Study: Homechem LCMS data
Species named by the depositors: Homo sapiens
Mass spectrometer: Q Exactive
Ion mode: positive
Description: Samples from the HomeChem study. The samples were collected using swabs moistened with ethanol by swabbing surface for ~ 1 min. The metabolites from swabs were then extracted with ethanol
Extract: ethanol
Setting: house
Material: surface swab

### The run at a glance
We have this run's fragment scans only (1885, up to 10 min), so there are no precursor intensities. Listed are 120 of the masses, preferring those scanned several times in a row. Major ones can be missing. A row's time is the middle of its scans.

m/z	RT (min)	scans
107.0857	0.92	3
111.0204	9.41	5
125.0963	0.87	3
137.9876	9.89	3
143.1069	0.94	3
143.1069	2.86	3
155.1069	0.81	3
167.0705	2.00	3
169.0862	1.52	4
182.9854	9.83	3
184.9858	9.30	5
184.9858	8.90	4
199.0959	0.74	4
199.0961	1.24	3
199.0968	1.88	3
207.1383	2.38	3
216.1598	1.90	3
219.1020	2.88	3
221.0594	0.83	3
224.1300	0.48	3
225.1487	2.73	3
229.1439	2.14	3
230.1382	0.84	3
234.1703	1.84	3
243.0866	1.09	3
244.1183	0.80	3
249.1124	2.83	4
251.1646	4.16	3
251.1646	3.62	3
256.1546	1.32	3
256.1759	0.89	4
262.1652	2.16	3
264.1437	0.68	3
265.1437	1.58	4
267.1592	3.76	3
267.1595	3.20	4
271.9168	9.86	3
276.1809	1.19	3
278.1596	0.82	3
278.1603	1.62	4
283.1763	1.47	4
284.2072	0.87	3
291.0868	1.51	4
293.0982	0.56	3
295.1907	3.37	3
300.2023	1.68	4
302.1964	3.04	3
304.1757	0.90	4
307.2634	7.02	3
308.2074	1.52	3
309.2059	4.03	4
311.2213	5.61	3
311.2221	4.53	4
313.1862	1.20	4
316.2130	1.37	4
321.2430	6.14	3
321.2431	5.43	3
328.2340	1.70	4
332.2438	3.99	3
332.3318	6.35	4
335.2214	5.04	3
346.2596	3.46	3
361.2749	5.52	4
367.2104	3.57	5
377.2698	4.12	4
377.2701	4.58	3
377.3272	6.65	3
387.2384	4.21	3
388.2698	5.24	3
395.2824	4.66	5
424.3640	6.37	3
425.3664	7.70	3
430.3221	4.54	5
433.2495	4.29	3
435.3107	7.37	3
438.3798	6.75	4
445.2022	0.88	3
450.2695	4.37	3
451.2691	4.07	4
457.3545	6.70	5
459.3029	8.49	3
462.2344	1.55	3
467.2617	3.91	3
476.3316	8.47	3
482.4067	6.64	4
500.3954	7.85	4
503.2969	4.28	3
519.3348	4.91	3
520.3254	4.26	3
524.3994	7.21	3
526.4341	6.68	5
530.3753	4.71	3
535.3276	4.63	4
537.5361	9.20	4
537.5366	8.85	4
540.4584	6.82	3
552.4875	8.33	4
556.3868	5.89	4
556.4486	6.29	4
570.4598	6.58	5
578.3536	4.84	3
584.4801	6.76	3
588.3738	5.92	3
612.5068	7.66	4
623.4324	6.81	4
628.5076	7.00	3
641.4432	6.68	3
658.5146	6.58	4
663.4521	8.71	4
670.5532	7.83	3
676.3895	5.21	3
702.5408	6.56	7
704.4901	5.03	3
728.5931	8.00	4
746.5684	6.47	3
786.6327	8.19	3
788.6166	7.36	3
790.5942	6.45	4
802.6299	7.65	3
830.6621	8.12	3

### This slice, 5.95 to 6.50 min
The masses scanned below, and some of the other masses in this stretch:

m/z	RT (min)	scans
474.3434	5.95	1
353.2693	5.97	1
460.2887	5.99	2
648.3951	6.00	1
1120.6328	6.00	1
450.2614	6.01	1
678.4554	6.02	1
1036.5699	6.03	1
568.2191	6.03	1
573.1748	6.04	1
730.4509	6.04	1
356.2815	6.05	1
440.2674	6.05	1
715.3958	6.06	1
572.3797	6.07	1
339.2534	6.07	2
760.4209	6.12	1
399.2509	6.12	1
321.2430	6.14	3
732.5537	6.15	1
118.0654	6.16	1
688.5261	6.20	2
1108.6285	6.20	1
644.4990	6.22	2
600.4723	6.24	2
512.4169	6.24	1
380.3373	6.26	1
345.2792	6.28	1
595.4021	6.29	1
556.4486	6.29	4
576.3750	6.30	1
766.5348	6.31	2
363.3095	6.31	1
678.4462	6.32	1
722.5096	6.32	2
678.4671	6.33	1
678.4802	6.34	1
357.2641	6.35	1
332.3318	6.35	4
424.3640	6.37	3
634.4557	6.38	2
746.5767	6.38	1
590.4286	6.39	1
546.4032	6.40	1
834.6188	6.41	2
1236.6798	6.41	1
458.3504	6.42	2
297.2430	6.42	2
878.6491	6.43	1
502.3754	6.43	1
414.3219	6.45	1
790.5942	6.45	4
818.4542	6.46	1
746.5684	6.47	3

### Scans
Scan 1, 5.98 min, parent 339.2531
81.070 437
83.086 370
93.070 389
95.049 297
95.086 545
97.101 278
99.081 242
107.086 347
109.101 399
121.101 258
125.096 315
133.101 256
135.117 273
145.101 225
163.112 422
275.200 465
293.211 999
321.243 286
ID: A weak lead: FA 18:3;O2 ethyl ester, C20H34O4, [M+H]+.
Peaks: 81.070: C6H9+; 83.086: C6H11+; 93.070: C7H9+; 95.049: C6H7O+; 95.086: C7H11+; 97.101: C7H13+; 99.081: C6H11O+; 107.086: C8H11+; 109.101: C8H13+; 121.101: C9H13+; 125.096: C8H13O+; 133.101: C10H13+; 135.117: C10H15+; 145.101: C11H13+; 163.112: C11H15O+; 275.200: C18H27O2+; 293.211: C18H29O3+ (C2H6O lost); 321.243: C20H33O3+ (H2O lost)

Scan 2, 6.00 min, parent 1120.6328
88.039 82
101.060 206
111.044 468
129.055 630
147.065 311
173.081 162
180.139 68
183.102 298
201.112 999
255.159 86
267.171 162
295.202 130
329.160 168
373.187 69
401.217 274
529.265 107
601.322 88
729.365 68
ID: Fragments with one fitting formula: 147.065 C6H11O4+, 129.055 C6H9O3+, 111.044 C6H7O2+, 101.060 C5H9O2+, 88.039 C3H6NO2+. No confident formula. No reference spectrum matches.

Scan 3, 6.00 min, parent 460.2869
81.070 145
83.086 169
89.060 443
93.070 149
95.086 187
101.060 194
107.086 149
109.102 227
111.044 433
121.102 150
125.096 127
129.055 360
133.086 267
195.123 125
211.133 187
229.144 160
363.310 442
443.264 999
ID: Fragments with one fitting formula: 133.086 C6H13O3+, 129.055 C6H9O3+, 125.096 C8H13O+, 121.102 C9H13+, 111.044 C6H7O2+, 109.102 C8H13+, 107.086 C8H11+, 101.060 C5H9O2+, 95.086 C7H11+, 93.070 C7H9+, 89.060 C4H9O2+, 83.086 C6H11+, 81.070 C6H9+. No confident formula. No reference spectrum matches.

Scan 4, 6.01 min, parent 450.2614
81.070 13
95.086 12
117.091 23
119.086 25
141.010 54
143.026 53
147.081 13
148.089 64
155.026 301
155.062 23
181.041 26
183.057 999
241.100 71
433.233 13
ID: Candidate ion formulas, none certain: C21H41NO7P+, score 0.84. Top candidate: [M+H]+ of C21H40NO7P. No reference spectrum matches.

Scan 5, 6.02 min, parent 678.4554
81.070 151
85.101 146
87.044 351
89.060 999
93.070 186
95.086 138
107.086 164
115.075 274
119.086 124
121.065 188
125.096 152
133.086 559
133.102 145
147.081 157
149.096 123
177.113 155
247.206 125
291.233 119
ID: Fragments with one fitting formula: 149.096 C10H13O+, 133.102 C10H13+, 133.086 C6H13O3+, 125.096 C8H13O+, 121.065 C8H9O+, 119.086 C9H11+, 115.075 C6H11O2+, 107.086 C8H11+, 95.086 C7H11+, 93.070 C7H9+, 89.060 C4H9O2+, 87.044 C4H7O2+, 85.101 C6H13+, 81.070 C6H9+. No confident formula. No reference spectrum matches.

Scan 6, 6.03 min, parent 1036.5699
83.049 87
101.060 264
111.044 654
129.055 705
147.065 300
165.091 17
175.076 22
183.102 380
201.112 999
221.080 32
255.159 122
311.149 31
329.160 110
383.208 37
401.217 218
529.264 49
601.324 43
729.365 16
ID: Likely formula C50H82O21 ([M+NH4]+, ion C50H86NO21+).
Peaks: 83.049: C5H7O+; 101.060: C5H9O2+; 111.044: C6H7O2+; 129.055: C6H9O3+; 147.065: C6H11O4+; 183.102: C10H15O3+; 201.112: C10H17O4+; 255.159: C14H23O4+; 329.160: C16H25O7+; 401.217: C20H33O8+; 601.324: C30H49O12+

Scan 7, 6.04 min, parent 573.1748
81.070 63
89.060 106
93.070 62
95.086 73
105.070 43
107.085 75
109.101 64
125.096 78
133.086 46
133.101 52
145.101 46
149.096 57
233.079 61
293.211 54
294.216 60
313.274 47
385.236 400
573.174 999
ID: Likely formula C30H30O10 ([M+Na]+, ion C30H30NaO10+). This ion alone may not settle the call.
Peaks: 81.070: C6H9+; 89.060: C4H9O2+; 93.070: C7H9+; 95.086: C7H11+; 105.070: C8H9+; 107.085: C8H11+; 109.101: C8H13+; 125.096: C8H13O+; 133.086: C6H13O3+; 133.101: C10H13+; 145.101: C11H13+; 149.096: C10H13O+; 233.079: C11H14NaO4+; 573.174: precursor

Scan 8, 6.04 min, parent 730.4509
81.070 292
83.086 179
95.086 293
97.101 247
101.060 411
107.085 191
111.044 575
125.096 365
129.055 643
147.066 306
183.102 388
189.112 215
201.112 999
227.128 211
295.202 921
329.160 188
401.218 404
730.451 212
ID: Fragments with one fitting formula: 147.066 C6H11O4+, 129.055 C6H9O3+, 125.096 C8H13O+, 111.044 C6H7O2+, 107.085 C8H11+, 101.060 C5H9O2+, 97.101 C7H13+, 95.086 C7H11+, 83.086 C6H11+, 81.070 C6H9+. Candidate ion formulas, none certain: C36H64N3O12+, score 0.34. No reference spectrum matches.

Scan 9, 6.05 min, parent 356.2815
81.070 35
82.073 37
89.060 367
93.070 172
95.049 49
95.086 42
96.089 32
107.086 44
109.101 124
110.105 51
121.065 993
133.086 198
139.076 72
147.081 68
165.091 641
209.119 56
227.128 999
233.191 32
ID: [M+NH4]+ of C20H34O4; best candidate, uncertain: CC(C)(C)CC(C)(C)c1ccc(OCCOCCOCCO)cc1.
Structure candidates for C20H34O4 [M+NH4]+, most likely first: 0.62 CC(C)(C)CC(C)(C)c1ccc(OCCOCCOCCO)cc1; 0.06 CCCCCC(C)(C)c1ccc(OCCOCCOCCO)cc1; 0.32 none of these
Peaks: 93.070: C7H9+; 95.049: C6H7O+; 95.086: C7H11+; 107.086: C8H11+; 109.101: C8H13+; 121.065: C8H9O+; 139.076: C8H11O2+; 147.081: C10H11O+; 165.091: C10H13O2+; 227.128: C12H19O4+

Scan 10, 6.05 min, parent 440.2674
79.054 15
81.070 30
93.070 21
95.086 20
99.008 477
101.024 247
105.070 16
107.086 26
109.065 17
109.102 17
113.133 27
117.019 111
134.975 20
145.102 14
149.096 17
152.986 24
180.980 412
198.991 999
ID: [M+NH4]+ of C20H38O7S; best candidate, uncertain: Docusate, CCCCC(CC)COC(=O)CC(C(=O)OCC(CC)CCCC)S(=O)(=O)O. Likely class: Fatty Acyls.
Structure candidates for C20H38O7S [M+NH4]+, most likely first: 0.65 Docusate, CCCCC(CC)COC(=O)CC(C(=O)OCC(CC)CCCC)S(=O)(=O)O; 0.04 1,4-di(octan-3-yloxy)-1,4-dioxobutane-2-sulfonic acid, CCCCCC(CC)OC(=O)CC(C(=O)OC(CC)CCCCC)S(=O)(=O)O; 0.03 1,4-dioctoxy-1,4-dioxobutane-2-sulfonic acid, CCCCCCCCOC(=O)CC(C(=O)OCCCCCCCC)S(=O)(=O)O; 0.28 none of these
Peaks: 99.008: C4H3O3+; 101.024: C4H5O3+; 117.019: C4H5O4+; 180.980: C4H5O6S+; 198.991: C4H7O7S+

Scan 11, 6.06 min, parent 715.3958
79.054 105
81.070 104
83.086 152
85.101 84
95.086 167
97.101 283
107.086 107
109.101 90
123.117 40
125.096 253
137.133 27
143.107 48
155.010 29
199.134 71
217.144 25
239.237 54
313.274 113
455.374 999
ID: Fragments with one fitting formula: 125.096 C8H13O+, 109.101 C8H13+, 107.086 C8H11+, 97.101 C7H13+, 95.086 C7H11+, 85.101 C6H13+, 83.086 C6H11+, 81.070 C6H9+, 79.054 C6H7+. Candidate ion formulas, none certain: C42H55N2O8+, score 0.16. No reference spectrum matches.

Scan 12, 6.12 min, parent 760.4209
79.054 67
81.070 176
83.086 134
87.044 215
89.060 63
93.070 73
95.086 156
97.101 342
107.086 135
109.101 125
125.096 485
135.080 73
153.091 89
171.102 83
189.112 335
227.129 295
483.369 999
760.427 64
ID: Fragments with one fitting formula: 171.102 C9H15O3+, 125.096 C8H13O+, 109.101 C8H13+, 107.086 C8H11+, 97.101 C7H13+, 95.086 C7H11+, 93.070 C7H9+, 89.060 C4H9O2+, 87.044 C4H7O2+, 83.086 C6H11+, 81.070 C6H9+, 79.054 C6H7+. No confident formula. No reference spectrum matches.

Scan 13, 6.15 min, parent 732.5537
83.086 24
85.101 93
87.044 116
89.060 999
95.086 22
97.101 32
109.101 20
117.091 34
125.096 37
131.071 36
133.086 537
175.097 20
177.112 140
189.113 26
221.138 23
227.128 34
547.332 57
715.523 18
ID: Candidate ion formulas, none certain: C40H79NO8P+, score 0.85. Top candidate: [M+H]+ of C40H78NO8P. Assuming C40H79NO8P+: peaks explained: 87.044 C4H7O2+, 85.101 C6H13+. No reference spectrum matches.

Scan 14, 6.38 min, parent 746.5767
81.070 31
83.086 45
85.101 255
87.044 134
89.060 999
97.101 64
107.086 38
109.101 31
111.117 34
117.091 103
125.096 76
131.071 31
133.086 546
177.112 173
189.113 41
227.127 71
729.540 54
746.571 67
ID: Fragments with one fitting formula: 133.086 C6H13O3+, 125.096 C8H13O+, 117.091 C6H13O2+, 97.101 C7H13+, 89.060 C4H9O2+, 87.044 C4H7O2+, 85.101 C6H13+. Candidate ion formulas, none certain: C41H80NO10+, score 0.35. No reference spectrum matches.

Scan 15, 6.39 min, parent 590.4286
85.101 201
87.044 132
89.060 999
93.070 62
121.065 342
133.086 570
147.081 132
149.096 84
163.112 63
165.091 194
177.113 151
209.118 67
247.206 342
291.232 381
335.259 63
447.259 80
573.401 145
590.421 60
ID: Tentatively CCCCCCCCCc1ccc(OCCOCCOCCOCCOCCOCCOCCOCCO)cc1 or a related isomer (C31H56O9, [M+NH4]+). Likely class: Phenol ethers.
Structure candidates for C31H56O9 [M+NH4]+, most likely first: 0.30 CCCCCCCCCc1ccc(OCCOCCOCCOCCOCCOCCOCCOCCO)cc1; 0.20 CCCCCCC(C)(C)c1ccc(OCCOCCOCCOCCOCCOCCOCCOCCO)cc1; 0.50 none of these
Peaks: 85.101: C6H13+; 87.044: C4H7O2+; 93.070: C7H9+; 121.065: C8H9O+; 147.081: C10H11O+; 149.096: C10H13O+; 163.112: C11H15O+; 165.091: C10H13O2+; 209.118: C12H17O3+; 247.206: C17H27O+; 291.232: C19H31O2+; 447.259: C22H39O9+; 573.401: C31H57O9+ (NH3 lost); 590.421: precursor

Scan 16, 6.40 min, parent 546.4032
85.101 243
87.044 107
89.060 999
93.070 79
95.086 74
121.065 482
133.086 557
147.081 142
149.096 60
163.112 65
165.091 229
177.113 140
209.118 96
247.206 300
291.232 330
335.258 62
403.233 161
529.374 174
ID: Tentatively CCCCCCCCCc1ccc(OCCOCCOCCOCCOCCOCCOCCO)cc1 or a related isomer (C29H52O8, [M+NH4]+). Likely class: Benzene and substituted derivatives.
Structure candidates for C29H52O8 [M+NH4]+, most likely first: 0.22 CCCCCCCCCc1ccc(OCCOCCOCCOCCOCCOCCOCCO)cc1; 0.18 CCCCCCC(C)(C)c1ccc(OCCOCCOCCOCCOCCOCCOCCO)cc1; 0.60 none of these
Peaks: 85.101: C6H13+; 87.044: C4H7O2+; 93.070: C7H9+; 95.086: C7H11+; 121.065: C8H9O+; 147.081: C10H11O+; 149.096: C10H13O+; 163.112: C11H15O+; 165.091: C10H13O2+; 209.118: C12H17O3+; 247.206: C17H27O+; 291.232: C19H31O2+; 403.233: C20H35O8+; 529.374: C29H53O8+ (NH3 lost)

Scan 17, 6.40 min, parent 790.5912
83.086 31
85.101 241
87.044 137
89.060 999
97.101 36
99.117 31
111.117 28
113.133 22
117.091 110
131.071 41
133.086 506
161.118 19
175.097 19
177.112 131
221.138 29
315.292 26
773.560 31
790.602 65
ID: Likely formula C39H80O14 ([M+NH4]+, ion C39H84NO14+).
Structure candidates for C39H80O14 [M+NH4]+, most likely first: 0.45 CCCCCCCCCCCCCOCCOCCOCCOCCOCCOCCOCCOCCOCCOCCOCCOCCOCCO; 0.05 CC(C)CCCCCCCCCCOCCOCCOCCOCCOCCOCCOCCOCCOCCOCCOCCOCCOCCO; 0.50 none of these
Peaks: 85.101: C6H13+; 87.044: C4H7O2+; 89.060: C4H9O2+; 117.091: C6H13O2+; 131.071: C6H11O3+; 133.086: C6H13O3+; 177.112: C8H17O4+

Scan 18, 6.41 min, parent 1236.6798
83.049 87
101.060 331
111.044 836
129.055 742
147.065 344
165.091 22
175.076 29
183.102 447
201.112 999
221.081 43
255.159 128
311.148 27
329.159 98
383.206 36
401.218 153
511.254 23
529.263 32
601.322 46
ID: Fragments with one fitting formula: 147.065 C6H11O4+, 129.055 C6H9O3+, 111.044 C6H7O2+, 101.060 C5H9O2+, 83.049 C5H7O+. No confident formula. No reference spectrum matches.

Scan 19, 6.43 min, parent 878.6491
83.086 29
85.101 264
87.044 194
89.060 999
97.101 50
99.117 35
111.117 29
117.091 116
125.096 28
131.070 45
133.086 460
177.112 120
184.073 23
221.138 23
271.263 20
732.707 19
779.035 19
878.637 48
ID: Fragments with one fitting formula: 133.086 C6H13O3+, 117.091 C6H13O2+, 97.101 C7H13+, 89.060 C4H9O2+, 87.044 C4H7O2+, 85.101 C6H13+. No confident formula. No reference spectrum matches.

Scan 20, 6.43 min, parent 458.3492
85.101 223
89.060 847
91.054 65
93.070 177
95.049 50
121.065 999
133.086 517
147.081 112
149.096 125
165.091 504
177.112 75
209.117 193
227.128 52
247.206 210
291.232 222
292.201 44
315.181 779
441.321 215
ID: Likely formula C25H44O6 ([M+NH4]+, ion C25H48NO6+). Likely class: Benzene and substituted derivatives.
Structure candidates for C25H44O6 [M+NH4]+, most likely first: 0.28 CCCCCCC(C)(C)c1ccc(OCCOCCOCCOCCOCCO)cc1; 0.14 CCCCCCCCCc1ccc(OCCOCCOCCOCCOCCO)cc1; 0.58 none of these
Peaks: 85.101: C6H13+; 91.054: C7H7+; 93.070: C7H9+; 95.049: C6H7O+; 121.065: C8H9O+; 147.081: C10H11O+; 149.096: C10H13O+; 165.091: C10H13O2+; 209.117: C12H17O3+; 227.128: C12H19O4+; 247.206: C17H27O+; 315.181: C16H27O6+; 441.321: C25H45O6+ (NH3 lost)

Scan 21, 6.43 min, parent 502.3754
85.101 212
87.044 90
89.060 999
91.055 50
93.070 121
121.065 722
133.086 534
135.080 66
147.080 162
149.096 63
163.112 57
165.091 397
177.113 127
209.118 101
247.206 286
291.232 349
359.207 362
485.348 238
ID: Likely formula C27H48O7 ([M+NH4]+, ion C27H52NO7+). Likely class: Benzene and substituted derivatives.
Structure candidates for C27H48O7 [M+NH4]+, most likely first: 0.21 CCCCCCC(C)(C)c1ccc(OCCOCCOCCOCCOCCOCCO)cc1; 0.14 CCCCCCCCCc1ccc(OCCOCCOCCOCCOCCOCCO)cc1; 0.65 none of these
Peaks: 85.101: C6H13+; 87.044: C4H7O2+; 91.055: C7H7+; 93.070: C7H9+; 121.065: C8H9O+; 135.080: C9H11O+; 147.080: C10H11O+; 149.096: C10H13O+; 163.112: C11H15O+; 165.091: C10H13O2+; 209.118: C12H17O3+; 247.206: C17H27O+; 359.207: C18H31O7+; 485.348: C27H49O7+ (NH3 lost)

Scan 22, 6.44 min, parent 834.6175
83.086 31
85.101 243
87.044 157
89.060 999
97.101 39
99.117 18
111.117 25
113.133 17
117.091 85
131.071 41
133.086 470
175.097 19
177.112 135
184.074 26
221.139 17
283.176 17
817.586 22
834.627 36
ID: Tentatively CCCCCCCCCCCCCOCCOCCOCCOCCOCCOCCOCCOCCOCCOCCOCCOCCOCCOCCO or a related isomer (C41H84O15, [M+NH4]+). Likely class: Organooxygen compounds.
Structure candidates for C41H84O15 [M+NH4]+, most likely first: 0.37 CCCCCCCCCCCCCOCCOCCOCCOCCOCCOCCOCCOCCOCCOCCOCCOCCOCCOCCO; 0.05 CC(C)CCCCCCCCCCOCCOCCOCCOCCOCCOCCOCCOCCOCCOCCOCCOCCOCCOCCO; 0.58 none of these
Peaks: 85.101: C6H13+; 87.044: C4H7O2+; 89.060: C4H9O2+; 117.091: C6H13O2+; 131.071: C6H11O3+; 133.086: C6H13O3+; 177.112: C8H17O4+

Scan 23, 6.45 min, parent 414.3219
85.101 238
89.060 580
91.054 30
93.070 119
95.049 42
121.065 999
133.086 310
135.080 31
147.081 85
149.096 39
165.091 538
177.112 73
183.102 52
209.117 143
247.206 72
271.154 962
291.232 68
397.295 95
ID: Likely formula C23H40O5 ([M+NH4]+, ion C23H44NO5+).
Peaks: 85.101: C6H13+; 93.070: C7H9+; 95.049: C6H7O+; 121.065: C8H9O+; 147.081: C10H11O+; 165.091: C10H13O2+; 183.102: C10H15O3+; 209.117: C12H17O3+; 271.154: C14H23O5+; 397.295: C23H41O5+ (NH3 lost)

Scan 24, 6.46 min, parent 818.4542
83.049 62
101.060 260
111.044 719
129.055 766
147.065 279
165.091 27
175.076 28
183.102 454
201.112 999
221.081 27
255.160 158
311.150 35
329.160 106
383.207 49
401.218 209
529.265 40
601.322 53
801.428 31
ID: [M+NH4]+ of C40H64O16; best candidate, uncertain: O=C1CCCCC(=O)OCCCCOC(=O)CCCCC(=O)OCCCCOC(=O)CCCCC(=O)OCCCCOC(=O)CCCCC(=O)OCCCCO1.
Structure candidates for C40H64O16 [M+NH4]+, most likely first: 0.61 O=C1CCCCC(=O)OCCCCOC(=O)CCCCC(=O)OCCCCOC(=O)CCCCC(=O)OCCCCOC(=O)CCCCC(=O)OCCCCO1; 0.39 none of these
Peaks: 83.049: C5H7O+; 101.060: C5H9O2+; 111.044: C6H7O2+; 129.055: C6H9O3+; 147.065: C6H11O4+; 183.102: C10H15O3+; 201.112: C10H17O4+; 255.160: C14H23O4+; 329.160: C16H25O7+; 383.207: C20H31O7+; 401.218: C20H33O8+; 601.322: C30H49O12+

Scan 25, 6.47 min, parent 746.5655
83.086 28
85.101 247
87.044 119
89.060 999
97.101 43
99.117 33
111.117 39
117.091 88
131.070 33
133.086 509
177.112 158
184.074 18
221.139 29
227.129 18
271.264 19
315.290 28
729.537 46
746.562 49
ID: Tentatively CCCCCCCCCCCCCOCCOCCOCCOCCOCCOCCOCCOCCOCCOCCOCCOCCO or a related isomer (C37H76O13, [M+NH4]+).
Structure candidates for C37H76O13 [M+NH4]+, most likely first: 0.37 CCCCCCCCCCCCCOCCOCCOCCOCCOCCOCCOCCOCCOCCOCCOCCOCCO; 0.04 CC(C)CCCCCCCCCCOCCOCCOCCOCCOCCOCCOCCOCCOCCOCCOCCOCCO; 0.59 none of these
Peaks: 85.101: C6H13+; 87.044: C4H7O2+; 89.060: C4H9O2+; 97.101: C7H13+; 117.091: C6H13O2+; 133.086: C6H13O3+; 177.112: C8H17O4+; 729.537: C37H77O13+ (NH3 lost); 746.562: precursor

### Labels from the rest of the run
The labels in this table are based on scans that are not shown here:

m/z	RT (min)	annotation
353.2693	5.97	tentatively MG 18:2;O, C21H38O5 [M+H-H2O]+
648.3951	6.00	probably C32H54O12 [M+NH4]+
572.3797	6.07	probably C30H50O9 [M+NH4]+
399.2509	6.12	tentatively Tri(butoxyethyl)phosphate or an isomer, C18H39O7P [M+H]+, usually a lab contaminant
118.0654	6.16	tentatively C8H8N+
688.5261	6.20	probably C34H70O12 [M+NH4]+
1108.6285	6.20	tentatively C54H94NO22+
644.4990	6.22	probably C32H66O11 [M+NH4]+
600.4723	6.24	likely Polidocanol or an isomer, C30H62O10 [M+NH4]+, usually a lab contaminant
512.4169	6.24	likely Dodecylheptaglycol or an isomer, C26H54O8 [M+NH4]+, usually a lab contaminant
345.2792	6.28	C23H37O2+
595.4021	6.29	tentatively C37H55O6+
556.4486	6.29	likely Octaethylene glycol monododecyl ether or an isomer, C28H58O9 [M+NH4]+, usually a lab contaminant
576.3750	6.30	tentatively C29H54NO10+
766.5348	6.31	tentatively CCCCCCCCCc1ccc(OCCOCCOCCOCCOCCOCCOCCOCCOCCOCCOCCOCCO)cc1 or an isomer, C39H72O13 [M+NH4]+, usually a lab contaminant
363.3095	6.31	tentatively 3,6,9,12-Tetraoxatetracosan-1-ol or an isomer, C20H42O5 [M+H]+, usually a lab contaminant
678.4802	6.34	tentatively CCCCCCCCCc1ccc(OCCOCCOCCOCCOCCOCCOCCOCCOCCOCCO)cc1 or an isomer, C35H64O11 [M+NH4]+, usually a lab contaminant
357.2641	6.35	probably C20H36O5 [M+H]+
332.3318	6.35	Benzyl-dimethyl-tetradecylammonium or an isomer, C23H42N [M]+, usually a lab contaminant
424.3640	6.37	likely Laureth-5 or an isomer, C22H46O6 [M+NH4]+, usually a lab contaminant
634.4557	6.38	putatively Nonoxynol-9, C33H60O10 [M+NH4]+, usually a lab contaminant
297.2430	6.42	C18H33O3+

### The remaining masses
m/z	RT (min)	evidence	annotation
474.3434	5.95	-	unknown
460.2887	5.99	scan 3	unknown
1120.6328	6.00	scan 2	unknown
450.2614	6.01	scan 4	unknown
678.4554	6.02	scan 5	unknown
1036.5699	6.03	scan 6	probably C50H82O21 [M+NH4]+
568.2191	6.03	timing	probably [M+NH4]+ of the molecule that gives 573.1748 (C30H30O10)
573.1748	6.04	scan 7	probably C30H30O10 [M+Na]+
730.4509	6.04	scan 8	unknown
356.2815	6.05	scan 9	tentatively CC(C)(C)CC(C)(C)c1ccc(OCCOCCOCCO)cc1, C20H34O4 [M+NH4]+, usually a lab contaminant
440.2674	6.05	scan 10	tentatively Docusate, C20H38O7S [M+NH4]+, usually a lab contaminant
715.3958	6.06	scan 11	unknown
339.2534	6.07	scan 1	tentatively FA 18:3;O2 ethyl ester, C20H34O4 [M+H]+
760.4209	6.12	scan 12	unknown
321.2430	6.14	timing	probably [M+H-H2O]+ of the molecule that gives 339.2534 (tentatively FA 18:3;O2 ethyl ester)
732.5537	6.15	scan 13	unknown
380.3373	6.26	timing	probably [M+NH4]+ of the molecule that gives 363.3095 (tentatively 3,6,9,12-Tetraoxatetracosan-1-ol or an isomer), usually a lab contaminant
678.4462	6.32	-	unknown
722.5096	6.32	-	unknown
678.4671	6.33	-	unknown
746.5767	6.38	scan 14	unknown
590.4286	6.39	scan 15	tentatively CCCCCCCCCc1ccc(OCCOCCOCCOCCOCCOCCOCCOCCO)cc1 or an isomer, C31H56O9 [M+NH4]+, usually a lab contaminant
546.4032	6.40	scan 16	tentatively CCCCCCCCCc1ccc(OCCOCCOCCOCCOCCOCCOCCO)cc1 or an isomer, C29H52O8 [M+NH4]+, usually a lab contaminant
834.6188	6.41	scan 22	tentatively CCCCCCCCCCCCCOCCOCCOCCOCCOCCOCCOCCOCCOCCOCCOCCOCCOCCOCCO or an isomer, C41H84O15 [M+NH4]+, usually a lab contaminant
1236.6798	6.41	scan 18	unknown
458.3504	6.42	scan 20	probably C25H44O6 [M+NH4]+, in a PEG-type series, so probably a contaminant
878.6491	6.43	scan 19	unknown
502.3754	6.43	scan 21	probably C27H48O7 [M+NH4]+, in a PEG-type series, so probably a contaminant
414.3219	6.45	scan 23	probably C23H40O5 [M+NH4]+
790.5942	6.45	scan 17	probably C39H80O14 [M+NH4]+
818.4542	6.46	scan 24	tentatively O=C1CCCCC(=O)OCCCCOC(=O)CCCCC(=O)OCCCCOC(=O)CCCCC(=O)OCCCCOC(=O)CCCCC(=O)OCCCCO1, C40H64O16 [M+NH4]+, usually a lab contaminant
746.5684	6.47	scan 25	tentatively CCCCCCCCCCCCCOCCOCCOCCOCCOCCOCCOCCOCCOCCOCCOCCOCCO or an isomer, C37H76O13 [M+NH4]+, usually a lab contaminant

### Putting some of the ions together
- At 6.04 min, 2 masses probably come from one molecule, C30H30O10: 573.1748 [M+Na]+ and 568.2191 [M+NH4]+.
- At 6.07 min, 2 masses probably come from one molecule, tentatively FA 18:3;O2 ethyl ester (C20H34O4): 339.2534 [M+H]+ and 321.2430 [M+H-H2O]+.
- At 6.31 min, 2 masses probably come from one molecule, tentatively 3,6,9,12-Tetraoxatetracosan-1-ol or an isomer (C20H42O5), usually a lab contaminant: 363.3095 [M+H]+ and 380.3373 [M+NH4]+.